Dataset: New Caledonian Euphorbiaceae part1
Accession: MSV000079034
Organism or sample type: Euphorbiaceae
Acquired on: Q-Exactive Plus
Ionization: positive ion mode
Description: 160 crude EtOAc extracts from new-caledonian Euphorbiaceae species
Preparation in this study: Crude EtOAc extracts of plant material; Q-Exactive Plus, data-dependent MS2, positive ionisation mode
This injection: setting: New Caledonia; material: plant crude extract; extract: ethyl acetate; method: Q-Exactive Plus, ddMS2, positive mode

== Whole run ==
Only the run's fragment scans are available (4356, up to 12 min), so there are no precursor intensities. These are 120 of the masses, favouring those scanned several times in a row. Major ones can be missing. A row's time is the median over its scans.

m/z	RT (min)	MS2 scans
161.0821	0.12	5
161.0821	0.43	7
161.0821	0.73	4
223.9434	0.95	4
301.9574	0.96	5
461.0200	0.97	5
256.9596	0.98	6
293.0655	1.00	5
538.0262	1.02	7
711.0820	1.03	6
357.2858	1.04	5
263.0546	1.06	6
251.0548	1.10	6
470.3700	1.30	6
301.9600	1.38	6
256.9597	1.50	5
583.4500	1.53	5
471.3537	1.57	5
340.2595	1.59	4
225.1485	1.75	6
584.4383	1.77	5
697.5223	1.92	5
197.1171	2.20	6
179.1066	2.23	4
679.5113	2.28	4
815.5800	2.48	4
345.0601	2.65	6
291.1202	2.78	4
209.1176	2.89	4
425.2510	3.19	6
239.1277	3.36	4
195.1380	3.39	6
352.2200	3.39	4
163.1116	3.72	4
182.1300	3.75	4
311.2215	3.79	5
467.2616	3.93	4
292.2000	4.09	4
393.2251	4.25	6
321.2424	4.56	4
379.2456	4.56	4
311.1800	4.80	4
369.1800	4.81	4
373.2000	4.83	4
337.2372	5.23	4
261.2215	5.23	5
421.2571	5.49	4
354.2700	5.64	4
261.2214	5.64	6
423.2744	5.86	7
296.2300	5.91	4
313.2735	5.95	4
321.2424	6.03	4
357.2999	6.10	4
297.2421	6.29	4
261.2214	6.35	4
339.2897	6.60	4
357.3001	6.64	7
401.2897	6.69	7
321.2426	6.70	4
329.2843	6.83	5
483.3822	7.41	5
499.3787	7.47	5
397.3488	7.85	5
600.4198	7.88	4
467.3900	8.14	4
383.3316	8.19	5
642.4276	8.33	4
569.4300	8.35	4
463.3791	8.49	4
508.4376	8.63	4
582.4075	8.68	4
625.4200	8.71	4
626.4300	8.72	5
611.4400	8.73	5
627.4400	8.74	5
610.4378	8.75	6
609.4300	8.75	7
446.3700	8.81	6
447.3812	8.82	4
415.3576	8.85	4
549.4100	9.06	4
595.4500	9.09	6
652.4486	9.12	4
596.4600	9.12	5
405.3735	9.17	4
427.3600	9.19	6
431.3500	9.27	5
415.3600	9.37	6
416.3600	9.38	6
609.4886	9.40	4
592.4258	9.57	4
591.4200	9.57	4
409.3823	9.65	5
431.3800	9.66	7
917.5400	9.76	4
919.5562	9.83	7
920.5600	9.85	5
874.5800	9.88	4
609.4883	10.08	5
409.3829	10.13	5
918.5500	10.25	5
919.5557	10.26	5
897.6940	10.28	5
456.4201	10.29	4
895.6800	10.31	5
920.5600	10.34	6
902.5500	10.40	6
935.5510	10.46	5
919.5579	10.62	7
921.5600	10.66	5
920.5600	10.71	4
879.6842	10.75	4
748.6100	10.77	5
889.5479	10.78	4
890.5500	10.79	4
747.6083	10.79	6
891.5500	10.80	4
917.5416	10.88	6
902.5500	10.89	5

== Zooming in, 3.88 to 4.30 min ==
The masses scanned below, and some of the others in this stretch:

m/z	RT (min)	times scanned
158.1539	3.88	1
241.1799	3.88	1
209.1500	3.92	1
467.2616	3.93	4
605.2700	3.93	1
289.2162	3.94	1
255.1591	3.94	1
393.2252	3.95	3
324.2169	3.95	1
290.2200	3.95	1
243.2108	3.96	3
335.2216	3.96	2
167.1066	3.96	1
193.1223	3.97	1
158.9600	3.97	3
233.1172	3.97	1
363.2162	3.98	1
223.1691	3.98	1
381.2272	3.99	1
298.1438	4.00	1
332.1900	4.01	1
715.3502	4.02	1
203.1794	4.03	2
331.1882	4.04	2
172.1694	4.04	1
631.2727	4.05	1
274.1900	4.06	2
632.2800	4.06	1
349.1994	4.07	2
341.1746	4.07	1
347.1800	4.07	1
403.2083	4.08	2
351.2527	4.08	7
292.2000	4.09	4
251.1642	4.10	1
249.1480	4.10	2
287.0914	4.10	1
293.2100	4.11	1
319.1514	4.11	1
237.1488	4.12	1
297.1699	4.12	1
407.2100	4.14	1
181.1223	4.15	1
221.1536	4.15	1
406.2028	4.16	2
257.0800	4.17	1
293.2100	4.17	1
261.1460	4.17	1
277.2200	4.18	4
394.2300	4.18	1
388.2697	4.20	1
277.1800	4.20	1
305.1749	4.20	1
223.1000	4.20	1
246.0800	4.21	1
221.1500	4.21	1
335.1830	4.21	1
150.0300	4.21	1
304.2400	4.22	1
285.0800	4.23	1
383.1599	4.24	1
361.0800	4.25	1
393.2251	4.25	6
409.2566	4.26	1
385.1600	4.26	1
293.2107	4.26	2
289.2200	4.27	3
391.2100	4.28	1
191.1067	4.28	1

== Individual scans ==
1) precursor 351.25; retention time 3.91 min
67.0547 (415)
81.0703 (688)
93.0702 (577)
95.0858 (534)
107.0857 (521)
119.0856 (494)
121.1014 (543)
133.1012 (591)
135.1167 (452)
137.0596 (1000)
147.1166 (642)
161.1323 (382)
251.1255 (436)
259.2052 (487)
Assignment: Fragments with one fitting formula: 119.0856 C9H11+, 107.0857 C8H11+, 95.0858 C7H11+, 93.0702 C7H9+, 81.0703 C6H9+, 67.0547 C5H7+.

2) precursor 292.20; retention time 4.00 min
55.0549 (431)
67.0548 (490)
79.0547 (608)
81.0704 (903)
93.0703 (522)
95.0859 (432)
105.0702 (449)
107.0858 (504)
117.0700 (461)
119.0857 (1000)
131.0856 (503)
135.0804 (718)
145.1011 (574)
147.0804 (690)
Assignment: The ion is C18H27O3+. The selected precursor is its M+1 isotope peak.

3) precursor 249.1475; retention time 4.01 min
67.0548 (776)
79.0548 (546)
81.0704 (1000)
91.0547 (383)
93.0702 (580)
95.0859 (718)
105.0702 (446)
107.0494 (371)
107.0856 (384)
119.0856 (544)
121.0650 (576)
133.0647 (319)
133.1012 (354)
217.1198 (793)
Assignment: Fragments with one fitting formula: 119.0856 C9H11+, 107.0856 C8H11+, 105.0702 C8H9+, 95.0859 C7H11+, 93.0702 C7H9+, 91.0547 C7H7+, 81.0704 C6H9+, 79.0548 C6H7+, 67.0548 C5H7+. Often a marker: 91.0547 (benzyl or tropylium); isomers are possible.

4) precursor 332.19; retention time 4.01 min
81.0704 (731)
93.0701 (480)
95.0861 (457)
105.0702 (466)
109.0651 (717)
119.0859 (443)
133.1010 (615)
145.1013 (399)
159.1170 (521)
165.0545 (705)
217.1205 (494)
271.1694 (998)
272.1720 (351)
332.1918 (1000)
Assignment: Fragments with one fitting formula: 119.0859 C9H11+, 105.0702 C8H9+, 95.0861 C7H11+, 93.0701 C7H9+, 81.0704 C6H9+.

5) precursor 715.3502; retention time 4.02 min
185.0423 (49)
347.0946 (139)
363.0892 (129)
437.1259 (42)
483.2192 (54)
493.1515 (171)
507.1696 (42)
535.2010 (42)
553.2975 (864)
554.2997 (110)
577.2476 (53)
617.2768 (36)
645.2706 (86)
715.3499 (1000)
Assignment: Unassigned.

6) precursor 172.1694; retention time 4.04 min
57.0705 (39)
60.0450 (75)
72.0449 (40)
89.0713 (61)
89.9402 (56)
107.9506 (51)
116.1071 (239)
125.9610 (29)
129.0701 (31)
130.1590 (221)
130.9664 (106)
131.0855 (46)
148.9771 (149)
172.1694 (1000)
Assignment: Fragments with one fitting formula: 130.1590 C8H20N+, 72.0449 C3H6NO+, 60.0450 C2H6NO+, 57.0705 C4H9+.

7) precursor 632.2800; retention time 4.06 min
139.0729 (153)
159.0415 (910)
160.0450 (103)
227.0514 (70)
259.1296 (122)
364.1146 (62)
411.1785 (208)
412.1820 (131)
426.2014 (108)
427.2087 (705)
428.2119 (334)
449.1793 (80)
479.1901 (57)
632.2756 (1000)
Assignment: Ion formula probably C33H43O12+. The selected precursor is its M+1 isotope peak.

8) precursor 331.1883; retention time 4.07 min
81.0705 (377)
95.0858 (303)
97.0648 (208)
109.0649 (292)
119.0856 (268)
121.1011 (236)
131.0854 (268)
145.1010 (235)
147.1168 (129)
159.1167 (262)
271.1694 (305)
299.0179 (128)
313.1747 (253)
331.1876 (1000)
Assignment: Fragments with one fitting formula: 119.0856 C9H11+, 95.0858 C7H11+, 81.0705 C6H9+.

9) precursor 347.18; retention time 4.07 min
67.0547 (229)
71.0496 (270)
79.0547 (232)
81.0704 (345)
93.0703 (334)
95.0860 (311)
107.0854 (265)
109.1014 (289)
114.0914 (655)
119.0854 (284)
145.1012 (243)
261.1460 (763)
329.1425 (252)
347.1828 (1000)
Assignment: Fragments with one fitting formula: 119.0854 C9H11+, 109.1014 C8H13+, 107.0854 C8H11+, 95.0860 C7H11+, 93.0703 C7H9+, 81.0704 C6H9+, 79.0547 C6H7+, 71.0496 C4H7O+, 67.0547 C5H7+.

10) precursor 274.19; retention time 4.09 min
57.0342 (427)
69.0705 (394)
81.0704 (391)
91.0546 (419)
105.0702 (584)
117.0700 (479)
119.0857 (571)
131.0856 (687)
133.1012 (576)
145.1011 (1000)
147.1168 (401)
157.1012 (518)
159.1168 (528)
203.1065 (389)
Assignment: Ion formula probably C18H25O2+. The selected precursor is its M+1 isotope peak.

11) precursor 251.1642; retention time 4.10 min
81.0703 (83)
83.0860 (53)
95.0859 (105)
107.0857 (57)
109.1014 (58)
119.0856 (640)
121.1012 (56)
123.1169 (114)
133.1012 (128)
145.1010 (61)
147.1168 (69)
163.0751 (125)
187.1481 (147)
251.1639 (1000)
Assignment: C15H22O3, [M+H]+: C=C(C(=O)O)C1CCC2(C)CCCC(=C)C2C1O or an isomer (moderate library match).
Peak formulas, by exact mass:
- 81.0703: C6H9+
- 95.0859: C7H11+
- 107.0857: C8H11+
- 109.1014: C8H13+
- 119.0856: C9H11+
- 163.0751: C10H11O2+ (loss of C5H12O)
- 187.1481: C14H19+ (loss of CH2O2 + H2O)
- 251.1639: C15H23O3+ (precursor)

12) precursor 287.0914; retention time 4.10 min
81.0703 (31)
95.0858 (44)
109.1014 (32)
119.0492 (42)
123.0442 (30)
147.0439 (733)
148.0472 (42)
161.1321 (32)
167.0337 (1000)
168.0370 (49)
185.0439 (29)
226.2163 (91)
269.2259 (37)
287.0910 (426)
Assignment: Formula C16H14O5, ion [M+H]+. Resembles Sakuranetin (COc1cc(O)c2c(c1)OC(c1ccc(O)cc1)CC2=O) but not peak for peak; possibly an isomer.
Peak formulas, by exact mass:
- 119.0492: C8H7O+
- 123.0442: C7H7O2+
- 147.0439: C9H7O2+
- 167.0337: C8H7O4+
- 287.0910: C16H15O5+ (precursor)

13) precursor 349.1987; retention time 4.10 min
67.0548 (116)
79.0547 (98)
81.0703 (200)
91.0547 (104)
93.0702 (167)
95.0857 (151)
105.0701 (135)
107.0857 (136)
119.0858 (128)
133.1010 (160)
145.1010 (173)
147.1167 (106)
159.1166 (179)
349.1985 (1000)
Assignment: Fragments with one fitting formula: 119.0858 C9H11+, 107.0857 C8H11+, 105.0701 C8H9+, 95.0857 C7H11+, 93.0702 C7H9+, 91.0547 C7H7+, 81.0703 C6H9+, 79.0547 C6H7+, 67.0548 C5H7+. Often a marker: 91.0547 (benzyl or tropylium); isomers are possible.

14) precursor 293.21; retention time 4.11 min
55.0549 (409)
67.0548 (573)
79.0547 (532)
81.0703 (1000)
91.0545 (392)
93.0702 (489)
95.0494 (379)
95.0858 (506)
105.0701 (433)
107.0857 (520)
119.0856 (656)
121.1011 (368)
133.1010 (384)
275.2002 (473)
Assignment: FA 18:3;O2, C18H30O4, [M+H-H2O]+ (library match). The places of the oxygens and of any double bond are not determined.
Peak formulas, by exact mass:
- 55.0549: C4H7+
- 67.0548: C5H7+
- 79.0547: C6H7+
- 81.0703: C6H9+
- 91.0545: C7H7+
- 93.0702: C7H9+
- 95.0494: C6H7O+
- 95.0858: C7H11+
- 105.0701: C8H9+
- 107.0857: C8H11+
- 119.0856: C9H11+
- 275.2002: C18H27O2+ (loss of H2O)

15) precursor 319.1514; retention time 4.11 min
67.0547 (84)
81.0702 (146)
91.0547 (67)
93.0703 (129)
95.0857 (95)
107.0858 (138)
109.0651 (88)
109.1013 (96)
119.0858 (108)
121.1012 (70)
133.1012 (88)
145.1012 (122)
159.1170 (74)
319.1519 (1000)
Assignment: Fragments with one fitting formula: 119.0858 C9H11+, 109.1013 C8H13+, 107.0858 C8H11+, 95.0857 C7H11+, 93.0703 C7H9+, 91.0547 C7H7+, 81.0702 C6H9+, 67.0547 C5H7+. Often a marker: 91.0547 (benzyl or tropylium); isomers are possible.

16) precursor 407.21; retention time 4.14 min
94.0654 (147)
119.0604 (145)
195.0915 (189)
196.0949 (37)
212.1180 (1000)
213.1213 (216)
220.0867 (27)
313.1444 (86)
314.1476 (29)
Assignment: Fragments with one fitting formula: 119.0604 C7H7N2+, 94.0654 C6H8N+.

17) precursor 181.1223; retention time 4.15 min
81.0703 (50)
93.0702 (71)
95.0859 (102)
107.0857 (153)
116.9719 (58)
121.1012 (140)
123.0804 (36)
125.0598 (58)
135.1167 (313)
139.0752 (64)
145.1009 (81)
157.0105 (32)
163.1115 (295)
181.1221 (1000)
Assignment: C11H16O2, seen as [M+H]+. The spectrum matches Dihydroactinidiolide, CC1(C)CCCC2(C)OC(=O)C=C12 (MSI level 2).
Peak formulas, by exact mass:
- 81.0703: C6H9+
- 93.0702: C7H9+ (loss of C4H8O2)
- 95.0859: C7H11+ (loss of C4H6O2)
- 107.0857: C8H11+ (loss of C3H6O2)
- 123.0804: C8H11O+ (loss of C3H6O)
- 125.0598: C7H9O2+ (loss of C4H8)
- 139.0752: C8H11O2+ (loss of C3H6)
- 163.1115: C11H15O+ (loss of H2O)
- 181.1221: C11H17O2+ (precursor)

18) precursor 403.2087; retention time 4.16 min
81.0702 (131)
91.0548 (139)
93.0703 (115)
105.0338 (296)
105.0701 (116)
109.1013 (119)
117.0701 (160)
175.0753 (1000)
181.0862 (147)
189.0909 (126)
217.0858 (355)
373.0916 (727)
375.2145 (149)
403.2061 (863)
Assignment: Fragments with one fitting formula: 117.0701 C9H9+, 109.1013 C8H13+, 105.0701 C8H9+, 93.0703 C7H9+, 91.0548 C7H7+, 81.0702 C6H9+.

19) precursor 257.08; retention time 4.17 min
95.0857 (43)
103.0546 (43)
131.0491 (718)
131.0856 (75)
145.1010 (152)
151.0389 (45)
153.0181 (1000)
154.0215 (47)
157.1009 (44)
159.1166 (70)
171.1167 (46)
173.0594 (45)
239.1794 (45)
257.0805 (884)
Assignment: C15H12O4, [M+H]+: Pinocembrin or an isomer (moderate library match). O=C1CC(c2ccccc2)Oc2cc(O)cc(O)c21.
Peak formulas, by exact mass:
- 103.0546: C8H7+
- 131.0491: C9H7O+
- 151.0389: C8H7O3+
- 153.0181: C7H5O4+
- 173.0594: C11H9O2+ (loss of C4H4O2)
- 257.0805: C15H13O4+ (precursor)

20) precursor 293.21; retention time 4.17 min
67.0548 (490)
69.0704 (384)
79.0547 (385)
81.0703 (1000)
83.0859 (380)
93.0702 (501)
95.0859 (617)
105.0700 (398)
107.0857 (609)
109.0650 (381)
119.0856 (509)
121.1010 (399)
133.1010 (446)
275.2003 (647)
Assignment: [M+H-2H2O]+ of FA 18:2;O3, C18H32O5; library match, given at the level the spectrum supports.
Peak formulas, by exact mass:
- 67.0548: C5H7+
- 69.0704: C5H9+
- 79.0547: C6H7+
- 81.0703: C6H9+
- 83.0859: C6H11+
- 93.0702: C7H9+
- 95.0859: C7H11+
- 105.0700: C8H9+
- 107.0857: C8H11+
- 109.0650: C7H9O+
- 119.0856: C9H11+
- 275.2003: C18H27O2+ (loss of H2O)

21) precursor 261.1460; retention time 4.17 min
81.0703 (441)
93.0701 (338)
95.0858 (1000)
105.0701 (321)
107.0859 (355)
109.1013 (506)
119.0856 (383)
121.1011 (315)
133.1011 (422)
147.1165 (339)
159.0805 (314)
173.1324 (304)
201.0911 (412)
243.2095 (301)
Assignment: Fragments with one fitting formula: 119.0856 C9H11+, 109.1013 C8H13+, 107.0859 C8H11+, 105.0701 C8H9+, 95.0858 C7H11+, 93.0701 C7H9+, 81.0703 C6H9+.

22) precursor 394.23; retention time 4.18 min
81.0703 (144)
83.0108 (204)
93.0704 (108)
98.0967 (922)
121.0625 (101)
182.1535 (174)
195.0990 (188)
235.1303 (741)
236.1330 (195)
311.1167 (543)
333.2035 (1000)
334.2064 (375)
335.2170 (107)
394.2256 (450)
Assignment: Fragments with one fitting formula: 98.0967 C6H12N+, 93.0704 C7H9+, 81.0703 C6H9+.

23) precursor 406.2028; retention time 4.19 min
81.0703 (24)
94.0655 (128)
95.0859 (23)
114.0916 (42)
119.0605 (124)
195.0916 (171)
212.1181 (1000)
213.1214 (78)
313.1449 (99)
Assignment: Fragments with one fitting formula: 119.0605 C7H7N2+, 94.0655 C6H8N+.

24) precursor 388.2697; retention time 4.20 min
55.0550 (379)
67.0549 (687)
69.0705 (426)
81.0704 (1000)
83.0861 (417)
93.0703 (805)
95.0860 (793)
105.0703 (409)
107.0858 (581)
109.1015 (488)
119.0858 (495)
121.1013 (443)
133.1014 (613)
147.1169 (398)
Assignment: Fragments with one fitting formula: 119.0858 C9H11+, 109.1015 C8H13+, 107.0858 C8H11+, 105.0703 C8H9+, 95.0860 C7H11+, 93.0703 C7H9+, 83.0861 C6H11+, 81.0704 C6H9+, 69.0705 C5H9+, 67.0549 C5H7+, 55.0550 C4H7+.

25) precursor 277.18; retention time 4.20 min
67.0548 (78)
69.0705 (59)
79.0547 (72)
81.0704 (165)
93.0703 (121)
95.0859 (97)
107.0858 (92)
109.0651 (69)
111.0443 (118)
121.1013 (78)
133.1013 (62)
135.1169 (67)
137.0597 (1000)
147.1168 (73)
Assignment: Fragments with one fitting formula: 107.0858 C8H11+, 95.0859 C7H11+, 93.0703 C7H9+, 81.0704 C6H9+, 79.0547 C6H7+, 69.0705 C5H9+, 67.0548 C5H7+. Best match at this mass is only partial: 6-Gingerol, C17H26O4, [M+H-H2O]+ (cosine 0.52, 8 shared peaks).

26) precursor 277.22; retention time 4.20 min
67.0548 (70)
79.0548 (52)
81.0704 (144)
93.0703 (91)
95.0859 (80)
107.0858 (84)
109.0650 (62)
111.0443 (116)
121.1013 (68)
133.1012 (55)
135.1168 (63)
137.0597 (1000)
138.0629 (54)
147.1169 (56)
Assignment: Fragments with one fitting formula: 67.0548 C5H7+.

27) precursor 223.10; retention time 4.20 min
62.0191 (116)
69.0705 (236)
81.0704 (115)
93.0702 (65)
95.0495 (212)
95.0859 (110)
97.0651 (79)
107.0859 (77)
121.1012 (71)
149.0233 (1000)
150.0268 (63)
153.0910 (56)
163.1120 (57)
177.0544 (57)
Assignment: Fragments with one fitting formula: 107.0859 C8H11+, 95.0859 C7H11+, 93.0702 C7H9+, 81.0704 C6H9+, 69.0705 C5H9+.

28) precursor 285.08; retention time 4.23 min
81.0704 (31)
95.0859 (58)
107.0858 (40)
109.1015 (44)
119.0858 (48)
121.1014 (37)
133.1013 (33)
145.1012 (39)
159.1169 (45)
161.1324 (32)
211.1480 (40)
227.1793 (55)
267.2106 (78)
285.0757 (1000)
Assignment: Fragments with one fitting formula: 161.1324 C12H17+, 119.0858 C9H11+, 109.1015 C8H13+, 107.0858 C8H11+, 95.0859 C7H11+, 81.0704 C6H9+.

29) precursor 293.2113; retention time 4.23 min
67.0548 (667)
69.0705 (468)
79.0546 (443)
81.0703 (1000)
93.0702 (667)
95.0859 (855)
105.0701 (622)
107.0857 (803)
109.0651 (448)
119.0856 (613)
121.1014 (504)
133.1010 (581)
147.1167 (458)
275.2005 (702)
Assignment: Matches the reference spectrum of FA 18:3;O2: C18H30O4, ion [M+H-H2O]+. Only the carbons, unsaturation and extra oxygens of the chain are known.
Peak formulas, by exact mass:
- 67.0548: C5H7+
- 69.0705: C5H9+
- 79.0546: C6H7+
- 81.0703: C6H9+
- 93.0702: C7H9+
- 95.0859: C7H11+
- 105.0701: C8H9+
- 107.0857: C8H11+
- 109.0651: C7H9O+
- 119.0856: C9H11+
- 275.2005: C18H27O2+ (loss of H2O)

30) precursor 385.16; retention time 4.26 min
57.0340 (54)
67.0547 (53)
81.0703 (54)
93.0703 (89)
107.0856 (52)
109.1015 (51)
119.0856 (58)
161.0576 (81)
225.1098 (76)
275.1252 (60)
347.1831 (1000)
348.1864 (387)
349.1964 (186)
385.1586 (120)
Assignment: Fragments with one fitting formula: 119.0856 C9H11+, 109.1015 C8H13+, 107.0856 C8H11+, 93.0703 C7H9+, 81.0703 C6H9+, 67.0547 C5H7+, 57.0340 C3H5O+.

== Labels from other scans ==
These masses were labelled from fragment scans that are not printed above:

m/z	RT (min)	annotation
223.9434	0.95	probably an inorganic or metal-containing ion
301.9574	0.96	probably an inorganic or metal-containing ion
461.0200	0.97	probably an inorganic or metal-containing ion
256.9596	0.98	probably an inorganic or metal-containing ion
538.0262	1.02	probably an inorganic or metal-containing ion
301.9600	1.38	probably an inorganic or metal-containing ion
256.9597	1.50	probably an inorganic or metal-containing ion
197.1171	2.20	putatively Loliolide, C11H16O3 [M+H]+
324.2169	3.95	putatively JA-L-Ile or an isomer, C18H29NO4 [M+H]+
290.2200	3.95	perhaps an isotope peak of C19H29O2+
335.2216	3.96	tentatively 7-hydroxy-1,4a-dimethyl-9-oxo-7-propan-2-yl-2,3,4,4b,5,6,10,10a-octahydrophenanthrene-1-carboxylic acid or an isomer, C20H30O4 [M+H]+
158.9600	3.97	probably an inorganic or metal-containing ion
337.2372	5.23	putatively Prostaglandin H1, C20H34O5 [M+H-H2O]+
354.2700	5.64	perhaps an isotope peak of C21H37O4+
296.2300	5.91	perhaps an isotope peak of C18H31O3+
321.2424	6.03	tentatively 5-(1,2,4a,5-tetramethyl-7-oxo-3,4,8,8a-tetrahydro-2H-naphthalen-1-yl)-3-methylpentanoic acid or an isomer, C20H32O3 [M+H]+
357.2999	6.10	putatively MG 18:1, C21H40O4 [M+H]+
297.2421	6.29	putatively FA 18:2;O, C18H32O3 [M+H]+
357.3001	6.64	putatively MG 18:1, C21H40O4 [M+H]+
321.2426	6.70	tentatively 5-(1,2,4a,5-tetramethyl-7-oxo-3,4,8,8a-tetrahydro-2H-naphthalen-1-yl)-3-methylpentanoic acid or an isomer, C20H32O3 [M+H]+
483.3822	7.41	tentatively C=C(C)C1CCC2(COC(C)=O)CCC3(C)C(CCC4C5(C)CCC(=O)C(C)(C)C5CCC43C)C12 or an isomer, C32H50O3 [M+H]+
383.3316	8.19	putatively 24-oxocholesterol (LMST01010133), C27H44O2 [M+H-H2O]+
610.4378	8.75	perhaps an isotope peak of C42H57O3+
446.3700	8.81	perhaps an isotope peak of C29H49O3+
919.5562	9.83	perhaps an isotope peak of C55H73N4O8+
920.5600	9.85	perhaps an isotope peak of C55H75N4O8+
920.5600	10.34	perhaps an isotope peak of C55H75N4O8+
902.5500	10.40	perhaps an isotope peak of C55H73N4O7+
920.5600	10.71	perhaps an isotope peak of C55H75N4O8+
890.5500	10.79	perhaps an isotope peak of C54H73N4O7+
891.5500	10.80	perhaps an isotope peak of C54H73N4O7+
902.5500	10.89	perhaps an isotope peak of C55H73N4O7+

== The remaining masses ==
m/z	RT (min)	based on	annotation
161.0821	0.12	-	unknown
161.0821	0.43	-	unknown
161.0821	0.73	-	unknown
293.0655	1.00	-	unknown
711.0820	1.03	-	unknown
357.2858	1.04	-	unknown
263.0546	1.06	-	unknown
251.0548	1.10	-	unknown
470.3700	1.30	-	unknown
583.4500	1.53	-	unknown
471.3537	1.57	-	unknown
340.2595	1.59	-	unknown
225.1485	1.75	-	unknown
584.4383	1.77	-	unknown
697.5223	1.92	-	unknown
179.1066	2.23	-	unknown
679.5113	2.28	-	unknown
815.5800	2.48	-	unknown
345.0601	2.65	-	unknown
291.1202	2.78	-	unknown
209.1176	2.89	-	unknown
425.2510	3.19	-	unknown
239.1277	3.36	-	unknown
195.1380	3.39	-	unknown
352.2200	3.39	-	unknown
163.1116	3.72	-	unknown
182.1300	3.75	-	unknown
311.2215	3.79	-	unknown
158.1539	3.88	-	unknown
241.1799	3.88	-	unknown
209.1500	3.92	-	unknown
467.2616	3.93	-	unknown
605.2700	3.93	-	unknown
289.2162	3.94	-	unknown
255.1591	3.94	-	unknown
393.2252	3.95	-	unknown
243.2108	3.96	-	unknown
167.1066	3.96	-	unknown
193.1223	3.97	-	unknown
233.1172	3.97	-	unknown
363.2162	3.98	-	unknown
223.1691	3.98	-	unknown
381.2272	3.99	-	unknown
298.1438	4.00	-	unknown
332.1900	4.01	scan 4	unknown
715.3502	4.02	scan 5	unknown
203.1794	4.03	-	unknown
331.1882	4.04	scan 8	unknown
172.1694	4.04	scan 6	unknown
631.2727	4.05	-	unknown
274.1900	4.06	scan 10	perhaps an isotope peak of C18H25O2+
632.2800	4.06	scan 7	perhaps an isotope peak of C33H43O12+
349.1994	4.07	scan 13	unknown
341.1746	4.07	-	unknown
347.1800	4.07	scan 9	unknown
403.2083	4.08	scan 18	unknown
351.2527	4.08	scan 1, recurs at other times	unknown (perhaps background, or a peak's tail)
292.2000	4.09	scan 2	perhaps an isotope peak of C18H27O3+
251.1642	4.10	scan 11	tentatively C=C(C(=O)O)C1CCC2(C)CCCC(=C)C2C1O or an isomer, C15H22O3 [M+H]+
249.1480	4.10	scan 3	unknown
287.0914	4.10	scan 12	tentatively Sakuranetin or an isomer, C16H14O5 [M+H]+
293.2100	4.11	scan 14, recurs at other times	putatively FA 18:3;O2, C18H30O4 [M+H-H2O]+ (perhaps background, or a peak's tail)
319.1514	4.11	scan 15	unknown
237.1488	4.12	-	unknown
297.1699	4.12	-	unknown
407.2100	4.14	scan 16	unknown
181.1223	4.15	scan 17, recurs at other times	putatively Dihydroactinidiolide, C11H16O2 [M+H]+ (perhaps background, or a peak's tail)
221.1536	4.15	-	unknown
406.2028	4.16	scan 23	unknown
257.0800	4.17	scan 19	tentatively Pinocembrin or an isomer, C15H12O4 [M+H]+
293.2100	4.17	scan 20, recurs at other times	putatively FA 18:2;O3, C18H32O5 [M+H-2H2O]+ (perhaps background, or a peak's tail)
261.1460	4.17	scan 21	unknown
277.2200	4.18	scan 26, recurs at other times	unknown (perhaps background, or a peak's tail)
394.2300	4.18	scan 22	unknown
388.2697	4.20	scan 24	unknown
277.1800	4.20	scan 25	unknown
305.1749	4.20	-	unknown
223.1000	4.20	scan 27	unknown
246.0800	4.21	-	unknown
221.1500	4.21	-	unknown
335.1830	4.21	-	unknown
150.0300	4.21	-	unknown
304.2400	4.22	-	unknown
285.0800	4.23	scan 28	unknown
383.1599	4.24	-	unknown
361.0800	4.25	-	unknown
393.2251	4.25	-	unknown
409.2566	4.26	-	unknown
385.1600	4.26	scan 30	unknown
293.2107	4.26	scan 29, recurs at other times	putatively FA 18:3;O2, C18H30O4 [M+H-H2O]+ (perhaps background, or a peak's tail)
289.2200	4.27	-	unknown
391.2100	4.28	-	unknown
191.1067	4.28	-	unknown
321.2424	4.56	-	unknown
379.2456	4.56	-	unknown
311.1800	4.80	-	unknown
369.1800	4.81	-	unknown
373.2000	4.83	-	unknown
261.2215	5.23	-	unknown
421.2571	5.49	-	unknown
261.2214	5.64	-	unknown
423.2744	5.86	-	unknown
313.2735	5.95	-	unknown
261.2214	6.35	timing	probably [M+H-2H2O]+ of the molecule that gives 297.2421 (putatively FA 18:2;O)
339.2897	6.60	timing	probably [M+H-H2O]+ of the molecule that gives 357.3001 (putatively MG 18:1)
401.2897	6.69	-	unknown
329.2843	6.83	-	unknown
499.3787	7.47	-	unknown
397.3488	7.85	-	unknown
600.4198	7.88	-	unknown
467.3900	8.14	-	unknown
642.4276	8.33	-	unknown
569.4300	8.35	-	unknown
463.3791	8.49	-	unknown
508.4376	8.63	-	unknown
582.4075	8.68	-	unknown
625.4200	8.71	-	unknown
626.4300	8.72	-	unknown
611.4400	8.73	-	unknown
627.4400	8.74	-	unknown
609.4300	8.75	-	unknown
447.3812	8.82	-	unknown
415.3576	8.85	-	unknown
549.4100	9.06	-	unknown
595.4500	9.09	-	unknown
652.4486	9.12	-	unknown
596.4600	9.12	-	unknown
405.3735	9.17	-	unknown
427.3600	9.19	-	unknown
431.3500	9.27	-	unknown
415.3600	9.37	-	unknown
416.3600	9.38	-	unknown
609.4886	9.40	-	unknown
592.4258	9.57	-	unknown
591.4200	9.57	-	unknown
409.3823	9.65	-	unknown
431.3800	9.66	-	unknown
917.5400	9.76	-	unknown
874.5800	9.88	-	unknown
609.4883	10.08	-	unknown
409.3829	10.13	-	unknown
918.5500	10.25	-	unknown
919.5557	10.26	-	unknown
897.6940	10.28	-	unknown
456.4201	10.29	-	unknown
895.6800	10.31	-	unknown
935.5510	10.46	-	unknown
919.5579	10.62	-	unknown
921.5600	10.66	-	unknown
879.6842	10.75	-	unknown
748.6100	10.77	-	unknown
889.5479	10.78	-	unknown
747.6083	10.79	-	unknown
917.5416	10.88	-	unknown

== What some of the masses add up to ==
- At 6.29 min, 2 masses probably come from one molecule, putatively FA 18:2;O (C18H32O3): 297.2421 [M+H]+ and 261.2214 [M+H-2H2O]+.
- At 6.64 min, 2 masses probably come from one molecule, putatively MG 18:1 (C21H40O4): 357.3001 [M+H]+ and 339.2897 [M+H-H2O]+.